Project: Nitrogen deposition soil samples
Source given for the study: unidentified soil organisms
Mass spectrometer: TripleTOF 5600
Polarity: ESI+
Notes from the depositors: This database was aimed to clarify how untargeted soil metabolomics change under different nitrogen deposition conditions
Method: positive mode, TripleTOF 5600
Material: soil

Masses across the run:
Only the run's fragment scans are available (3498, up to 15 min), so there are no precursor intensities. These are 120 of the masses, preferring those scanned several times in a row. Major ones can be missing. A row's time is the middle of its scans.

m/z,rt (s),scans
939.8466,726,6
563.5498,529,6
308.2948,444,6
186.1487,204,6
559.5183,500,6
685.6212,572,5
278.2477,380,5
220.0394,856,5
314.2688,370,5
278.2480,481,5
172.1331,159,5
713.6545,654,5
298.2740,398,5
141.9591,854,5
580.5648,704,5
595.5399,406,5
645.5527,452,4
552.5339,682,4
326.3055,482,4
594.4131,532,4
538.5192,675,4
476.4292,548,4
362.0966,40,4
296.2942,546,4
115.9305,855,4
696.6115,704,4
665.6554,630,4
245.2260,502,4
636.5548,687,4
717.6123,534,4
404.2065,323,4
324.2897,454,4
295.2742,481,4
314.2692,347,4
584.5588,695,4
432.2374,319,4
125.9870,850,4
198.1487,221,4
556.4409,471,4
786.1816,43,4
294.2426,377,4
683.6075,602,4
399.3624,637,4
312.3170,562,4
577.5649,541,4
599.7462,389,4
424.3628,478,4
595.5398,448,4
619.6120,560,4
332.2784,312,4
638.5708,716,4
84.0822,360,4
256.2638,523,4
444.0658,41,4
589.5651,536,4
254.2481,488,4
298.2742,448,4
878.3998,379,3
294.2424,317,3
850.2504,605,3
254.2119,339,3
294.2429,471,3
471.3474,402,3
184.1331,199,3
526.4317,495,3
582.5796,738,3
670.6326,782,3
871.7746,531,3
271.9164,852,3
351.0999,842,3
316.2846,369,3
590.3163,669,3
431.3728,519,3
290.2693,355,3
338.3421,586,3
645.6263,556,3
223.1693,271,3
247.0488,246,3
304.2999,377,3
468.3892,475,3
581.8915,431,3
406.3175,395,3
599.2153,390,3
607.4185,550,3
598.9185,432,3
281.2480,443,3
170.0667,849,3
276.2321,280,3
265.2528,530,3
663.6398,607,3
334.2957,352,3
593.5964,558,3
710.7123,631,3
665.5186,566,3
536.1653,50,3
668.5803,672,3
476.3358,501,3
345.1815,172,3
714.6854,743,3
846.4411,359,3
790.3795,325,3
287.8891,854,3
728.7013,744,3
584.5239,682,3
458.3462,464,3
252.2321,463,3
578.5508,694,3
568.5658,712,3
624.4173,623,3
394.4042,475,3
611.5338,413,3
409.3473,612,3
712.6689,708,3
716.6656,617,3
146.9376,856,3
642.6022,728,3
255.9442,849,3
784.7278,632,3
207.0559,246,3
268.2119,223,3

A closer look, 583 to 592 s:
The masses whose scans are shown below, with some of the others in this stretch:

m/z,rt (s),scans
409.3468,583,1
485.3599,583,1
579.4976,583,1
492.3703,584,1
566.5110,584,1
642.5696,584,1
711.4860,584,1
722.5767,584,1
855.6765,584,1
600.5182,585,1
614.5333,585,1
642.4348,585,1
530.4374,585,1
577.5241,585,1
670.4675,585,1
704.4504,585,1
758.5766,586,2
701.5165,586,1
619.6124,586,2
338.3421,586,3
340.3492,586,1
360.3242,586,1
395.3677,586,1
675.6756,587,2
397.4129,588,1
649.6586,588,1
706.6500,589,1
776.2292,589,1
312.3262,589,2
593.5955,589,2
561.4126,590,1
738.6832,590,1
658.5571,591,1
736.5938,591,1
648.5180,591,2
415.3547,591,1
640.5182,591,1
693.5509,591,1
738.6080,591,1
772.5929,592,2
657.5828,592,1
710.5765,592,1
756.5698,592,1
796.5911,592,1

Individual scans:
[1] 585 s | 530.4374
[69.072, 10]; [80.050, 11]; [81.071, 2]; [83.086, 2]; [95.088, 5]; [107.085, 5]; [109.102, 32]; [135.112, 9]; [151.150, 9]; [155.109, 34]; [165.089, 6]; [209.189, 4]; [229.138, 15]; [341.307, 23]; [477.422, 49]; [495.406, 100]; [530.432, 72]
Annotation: Low-mass fragments fit 109.102 C8H13+, 80.050 C5H6N+.

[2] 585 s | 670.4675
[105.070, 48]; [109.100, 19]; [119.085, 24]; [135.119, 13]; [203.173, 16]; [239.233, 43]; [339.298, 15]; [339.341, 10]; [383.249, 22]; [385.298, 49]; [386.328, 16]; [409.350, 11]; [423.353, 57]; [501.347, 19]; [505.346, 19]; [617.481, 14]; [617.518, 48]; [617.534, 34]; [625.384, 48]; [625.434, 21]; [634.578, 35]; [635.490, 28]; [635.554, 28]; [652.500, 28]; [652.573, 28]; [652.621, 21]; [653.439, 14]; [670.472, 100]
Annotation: Tentative composition C40H64NO7+. This scan alone may not settle the call.

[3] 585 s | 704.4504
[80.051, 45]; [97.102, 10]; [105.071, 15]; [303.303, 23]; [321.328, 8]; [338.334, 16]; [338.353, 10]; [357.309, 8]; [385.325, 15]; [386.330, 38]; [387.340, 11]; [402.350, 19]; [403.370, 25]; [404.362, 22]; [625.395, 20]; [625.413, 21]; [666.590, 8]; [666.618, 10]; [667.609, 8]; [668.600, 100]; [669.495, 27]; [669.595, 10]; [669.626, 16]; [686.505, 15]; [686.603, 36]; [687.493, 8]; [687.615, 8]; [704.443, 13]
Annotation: Assigned product ions: 303.303 C22H39+, 97.102 C7H13+. Tentative composition C36H67NO10P+.

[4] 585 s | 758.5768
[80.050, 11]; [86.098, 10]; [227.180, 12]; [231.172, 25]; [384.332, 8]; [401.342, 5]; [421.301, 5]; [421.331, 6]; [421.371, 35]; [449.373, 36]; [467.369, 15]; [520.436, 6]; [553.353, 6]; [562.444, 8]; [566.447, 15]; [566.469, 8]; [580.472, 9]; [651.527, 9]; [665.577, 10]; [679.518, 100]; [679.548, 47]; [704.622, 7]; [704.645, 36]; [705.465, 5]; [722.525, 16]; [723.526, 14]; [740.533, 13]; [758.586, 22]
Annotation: Low-mass fragments fit 86.098 C5H12N+, 80.050 C5H6N+.

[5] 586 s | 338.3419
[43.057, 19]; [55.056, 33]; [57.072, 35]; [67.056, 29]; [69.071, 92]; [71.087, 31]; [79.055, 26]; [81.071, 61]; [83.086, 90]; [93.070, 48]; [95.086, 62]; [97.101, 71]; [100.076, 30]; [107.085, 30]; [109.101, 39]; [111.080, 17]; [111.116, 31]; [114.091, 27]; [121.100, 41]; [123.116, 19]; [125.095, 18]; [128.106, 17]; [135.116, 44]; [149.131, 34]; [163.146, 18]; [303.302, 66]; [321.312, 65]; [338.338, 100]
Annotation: Assigned ions: 303.302 C22H39+, 97.101 C7H13+, 83.086 C6H11+. A weak lead: FA 22:1 amide, C22H43NO, [M+H]+. (p = 0.58)

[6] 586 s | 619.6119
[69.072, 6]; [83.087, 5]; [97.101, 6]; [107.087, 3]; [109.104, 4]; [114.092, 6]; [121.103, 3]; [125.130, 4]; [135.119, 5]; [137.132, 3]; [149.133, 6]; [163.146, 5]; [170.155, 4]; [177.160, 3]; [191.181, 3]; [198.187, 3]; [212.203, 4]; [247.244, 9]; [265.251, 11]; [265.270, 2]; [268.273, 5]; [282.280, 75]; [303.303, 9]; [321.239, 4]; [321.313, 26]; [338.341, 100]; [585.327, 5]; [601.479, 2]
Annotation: Peaks explained: 338.341 C22H44NO+, 282.280 C18H36NO+. C40H79N2O2+; most likely C40H78N2O2 as [M+H]+. No structure assigned. (p = 0.74)

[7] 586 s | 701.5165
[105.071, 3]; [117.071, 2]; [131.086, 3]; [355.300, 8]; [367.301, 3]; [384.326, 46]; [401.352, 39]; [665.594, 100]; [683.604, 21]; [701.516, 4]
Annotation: Composition C38H70N4NaO6+; not identified further. This ion alone may not settle the call. Some main peaks are unassigned, so the spectrum may be mixed.

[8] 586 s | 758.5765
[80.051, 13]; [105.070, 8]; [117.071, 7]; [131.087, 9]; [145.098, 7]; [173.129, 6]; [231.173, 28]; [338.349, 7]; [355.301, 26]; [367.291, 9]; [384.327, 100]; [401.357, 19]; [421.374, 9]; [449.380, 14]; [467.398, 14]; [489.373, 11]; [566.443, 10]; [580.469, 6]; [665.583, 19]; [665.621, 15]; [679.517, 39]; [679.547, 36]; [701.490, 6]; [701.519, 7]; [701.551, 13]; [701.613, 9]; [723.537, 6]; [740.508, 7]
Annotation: Low-mass fragments fit 105.070 C8H9+, 80.051 C5H6N+.

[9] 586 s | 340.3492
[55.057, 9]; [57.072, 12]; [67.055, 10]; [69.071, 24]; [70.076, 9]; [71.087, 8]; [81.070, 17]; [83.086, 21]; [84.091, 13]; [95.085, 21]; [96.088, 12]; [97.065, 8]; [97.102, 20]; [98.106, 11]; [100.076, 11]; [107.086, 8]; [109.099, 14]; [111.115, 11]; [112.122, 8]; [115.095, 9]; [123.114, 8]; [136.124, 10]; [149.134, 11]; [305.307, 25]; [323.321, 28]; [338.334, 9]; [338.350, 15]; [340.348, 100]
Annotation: Precursor loses NH3 to 323.321. Low-mass fragments fit 111.115 C8H15+, 97.102 C7H13+, 83.086 C6H11+, 81.070 C6H9+, 69.071 C5H9+.

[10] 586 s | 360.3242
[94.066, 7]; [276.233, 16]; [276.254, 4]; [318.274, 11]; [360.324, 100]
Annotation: Appears at about the same time as scan 5, and the two masses fit one molecule, C22H43NO, as [M+H]+ there and [M+Na]+ here. Without that clue: Assigned product ions: 276.233 C18H30NO+, 94.066 C6H8N+. C24H42NO+; most likely C24H41NO as [M+H]+. No structure assigned. (p = 0.99).
Candidates for C24H41NO [M+H]+, with the chance of each:
CCCCCCCCCCCC(=O)Nc1c(C(C)C)cccc1C(C)C (in silico): 0.17
other: 0.83

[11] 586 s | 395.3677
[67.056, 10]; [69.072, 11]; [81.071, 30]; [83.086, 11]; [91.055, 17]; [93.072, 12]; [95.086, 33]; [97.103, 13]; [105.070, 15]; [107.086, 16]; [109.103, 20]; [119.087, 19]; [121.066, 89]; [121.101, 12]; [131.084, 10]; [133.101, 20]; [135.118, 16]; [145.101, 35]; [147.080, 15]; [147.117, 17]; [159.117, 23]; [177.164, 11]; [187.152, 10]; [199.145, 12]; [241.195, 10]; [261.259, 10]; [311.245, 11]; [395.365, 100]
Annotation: Assigned ions: 145.101 C11H13+, 95.086 C7H11+, 81.071 C6H9+. C29H47+; most likely C29H50O2 as [M+H-2H2O]+. No structure assigned. (p = 0.82) Class: Steroids and steroid derivatives.

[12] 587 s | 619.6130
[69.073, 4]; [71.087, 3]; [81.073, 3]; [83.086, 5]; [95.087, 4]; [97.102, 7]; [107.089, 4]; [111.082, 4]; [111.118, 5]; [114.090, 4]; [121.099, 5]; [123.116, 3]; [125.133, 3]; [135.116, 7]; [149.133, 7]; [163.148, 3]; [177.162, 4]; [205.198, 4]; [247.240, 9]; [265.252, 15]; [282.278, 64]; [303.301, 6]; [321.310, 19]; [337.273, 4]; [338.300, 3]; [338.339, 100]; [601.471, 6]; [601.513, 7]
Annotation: Assigned ions: 338.339 C22H44NO+, 282.278 C18H36NO+, 265.252 C18H33O+. C40H79N2O2+; most likely C40H78N2O2 as [M+H]+. No structure assigned. (p = 0.74)

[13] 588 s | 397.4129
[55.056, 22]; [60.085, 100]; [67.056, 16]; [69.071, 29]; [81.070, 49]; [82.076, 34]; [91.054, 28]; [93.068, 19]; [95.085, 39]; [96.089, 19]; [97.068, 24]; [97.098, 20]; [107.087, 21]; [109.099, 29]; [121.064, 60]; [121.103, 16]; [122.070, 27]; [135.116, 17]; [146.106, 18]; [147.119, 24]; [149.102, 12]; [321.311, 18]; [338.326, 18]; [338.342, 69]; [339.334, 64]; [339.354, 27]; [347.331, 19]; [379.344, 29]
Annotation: Precursor loses C3H9N to 338.342. Low-mass fragments fit 107.087 C8H11+, 91.054 C7H7+, 81.070 C6H9+, 69.071 C5H9+.

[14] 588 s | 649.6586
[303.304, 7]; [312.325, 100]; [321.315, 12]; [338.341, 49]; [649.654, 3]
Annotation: Peaks explained: 338.341 C22H44NO+, 321.315 C22H41O+, 312.325 C20H42NO+, 303.304 C22H39+. Tentative composition C42H85N2O2+. (p = 0.62)

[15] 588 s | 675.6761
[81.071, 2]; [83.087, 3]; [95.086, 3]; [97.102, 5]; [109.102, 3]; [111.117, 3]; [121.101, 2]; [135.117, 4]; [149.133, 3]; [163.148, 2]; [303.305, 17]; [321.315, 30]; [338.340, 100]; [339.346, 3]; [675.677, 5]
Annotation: Appears at about the same time as scan 5, and together they fit one molecule, C22H43NO, as [M+H]+ there and [2M+H]+ here. The ion is then C44H87N2O2+.

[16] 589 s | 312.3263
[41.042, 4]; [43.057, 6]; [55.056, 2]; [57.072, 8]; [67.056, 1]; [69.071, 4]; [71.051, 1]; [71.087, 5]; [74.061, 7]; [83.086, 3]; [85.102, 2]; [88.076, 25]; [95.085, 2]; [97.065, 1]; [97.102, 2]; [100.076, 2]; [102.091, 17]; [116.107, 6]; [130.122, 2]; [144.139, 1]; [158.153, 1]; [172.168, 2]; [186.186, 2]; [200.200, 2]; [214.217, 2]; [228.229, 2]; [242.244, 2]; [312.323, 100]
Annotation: Assigned product ions: 102.091 C5H12NO+, 88.076 C4H10NO+. Tentatively Icosanamide, CCCCCCCCCCCCCCCCCCCC(N)=O or a related isomer (C20H41NO, [M+H]+). (p = 0.52).
Candidates for C20H41NO [M+H]+, with the chance of each:
Icosanamide, CCCCCCCCCCCCCCCCCCCC(N)=O: 0.35
other: 0.65

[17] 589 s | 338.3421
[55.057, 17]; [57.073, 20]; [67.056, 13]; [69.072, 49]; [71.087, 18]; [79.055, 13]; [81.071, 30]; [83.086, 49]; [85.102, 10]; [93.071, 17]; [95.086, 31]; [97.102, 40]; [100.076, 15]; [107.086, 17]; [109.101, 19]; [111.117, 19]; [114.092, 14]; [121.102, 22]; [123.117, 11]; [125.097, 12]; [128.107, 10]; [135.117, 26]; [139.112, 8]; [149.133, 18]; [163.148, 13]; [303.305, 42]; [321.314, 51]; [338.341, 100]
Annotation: Assigned product ions: 321.314 C22H41O+, 303.305 C22H39+, 97.102 C7H13+, 95.086 C7H11+, 83.086 C6H11+, 81.071 C6H9+. A weak lead: FA 22:1 amide, C22H43NO, [M+H]+. (p = 0.58)

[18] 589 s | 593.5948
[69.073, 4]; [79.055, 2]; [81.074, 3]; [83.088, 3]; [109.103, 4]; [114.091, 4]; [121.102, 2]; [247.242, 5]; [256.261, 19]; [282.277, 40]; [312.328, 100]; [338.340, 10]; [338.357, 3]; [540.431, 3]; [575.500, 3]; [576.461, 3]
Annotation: Ranked ion formulas (unconfirmed): C38H77N2O2+, score 0.38.

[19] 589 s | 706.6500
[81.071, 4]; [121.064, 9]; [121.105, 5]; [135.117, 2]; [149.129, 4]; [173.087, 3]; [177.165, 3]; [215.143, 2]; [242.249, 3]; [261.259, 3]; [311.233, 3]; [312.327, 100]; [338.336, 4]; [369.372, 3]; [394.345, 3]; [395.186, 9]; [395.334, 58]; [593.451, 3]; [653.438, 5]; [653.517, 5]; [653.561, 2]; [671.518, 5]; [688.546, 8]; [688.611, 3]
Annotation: Tentative composition C48H84NO2+. (p = 0.84)

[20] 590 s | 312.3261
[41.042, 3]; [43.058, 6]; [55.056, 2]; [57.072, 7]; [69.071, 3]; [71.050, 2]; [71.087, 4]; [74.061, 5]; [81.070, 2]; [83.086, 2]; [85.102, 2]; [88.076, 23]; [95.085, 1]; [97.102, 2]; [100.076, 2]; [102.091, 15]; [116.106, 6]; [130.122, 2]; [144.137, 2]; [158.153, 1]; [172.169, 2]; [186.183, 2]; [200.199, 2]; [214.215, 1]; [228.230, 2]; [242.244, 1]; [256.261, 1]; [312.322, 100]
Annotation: Low-mass fragments fit 88.076 C4H10NO+, 83.086 C6H11+, 74.061 C3H8NO+, 71.087 C5H11+, 69.071 C5H9+.

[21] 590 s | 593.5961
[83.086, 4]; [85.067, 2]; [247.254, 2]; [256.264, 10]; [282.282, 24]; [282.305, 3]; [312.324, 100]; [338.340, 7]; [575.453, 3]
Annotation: Ranked ion formulas (unconfirmed): C38H77N2O2+, score 0.69. The first would be C38H76N2O2 as [M+H]+. Assuming C38H77N2O2+: peaks explained: 338.340 C22H44NO+, 312.324 C20H42NO+, 256.264 C16H34NO+.

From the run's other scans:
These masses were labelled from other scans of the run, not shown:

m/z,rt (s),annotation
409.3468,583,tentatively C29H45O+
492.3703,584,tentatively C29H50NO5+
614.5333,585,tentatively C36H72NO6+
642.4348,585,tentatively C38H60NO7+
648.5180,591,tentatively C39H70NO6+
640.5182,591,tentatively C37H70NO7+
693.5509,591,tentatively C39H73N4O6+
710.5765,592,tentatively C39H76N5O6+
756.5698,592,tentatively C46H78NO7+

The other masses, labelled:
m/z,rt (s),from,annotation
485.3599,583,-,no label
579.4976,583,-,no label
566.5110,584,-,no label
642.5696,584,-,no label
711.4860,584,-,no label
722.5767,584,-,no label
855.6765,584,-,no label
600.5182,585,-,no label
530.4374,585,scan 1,no label
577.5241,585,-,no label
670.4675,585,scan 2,tentatively C40H64NO7+
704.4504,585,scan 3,tentatively C36H67NO10P+
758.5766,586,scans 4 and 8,no label
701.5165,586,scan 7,probably C38H70N4NaO6+ (the spectrum may be mixed)
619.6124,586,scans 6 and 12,probably C40H78N2O2 [M+H]+
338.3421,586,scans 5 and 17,"tentatively FA 22:1 amide, C22H43NO [M+H]+, usually a lab contaminant"
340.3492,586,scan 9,no label
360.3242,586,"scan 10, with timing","probably C24H41NO [M+H]+, though it may just be [M+Na]+ of the molecule that gives 338.3421 (tentatively FA 22:1 amide), usually a lab contaminant"
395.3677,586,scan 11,probably C29H50O2 [M+H-2H2O]+
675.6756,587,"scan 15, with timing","probably [2M+H]+ of the molecule that gives 338.3421 (tentatively FA 22:1 amide), usually a lab contaminant"
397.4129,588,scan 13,no label
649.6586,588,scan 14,tentatively C42H85N2O2+
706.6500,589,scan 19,tentatively C48H84NO2+
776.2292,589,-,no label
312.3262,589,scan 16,"tentatively Icosanamide or an isomer, C20H41NO [M+H]+"
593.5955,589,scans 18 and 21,no label
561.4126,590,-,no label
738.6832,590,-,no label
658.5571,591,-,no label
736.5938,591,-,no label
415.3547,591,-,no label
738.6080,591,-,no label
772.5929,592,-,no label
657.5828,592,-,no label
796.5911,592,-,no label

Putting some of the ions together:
- At 586 s, 2 masses probably come from one molecule, tentatively FA 22:1 amide (C22H43NO), usually a lab contaminant: 338.3421 [M+H]+ and 675.6756 [2M+H]+.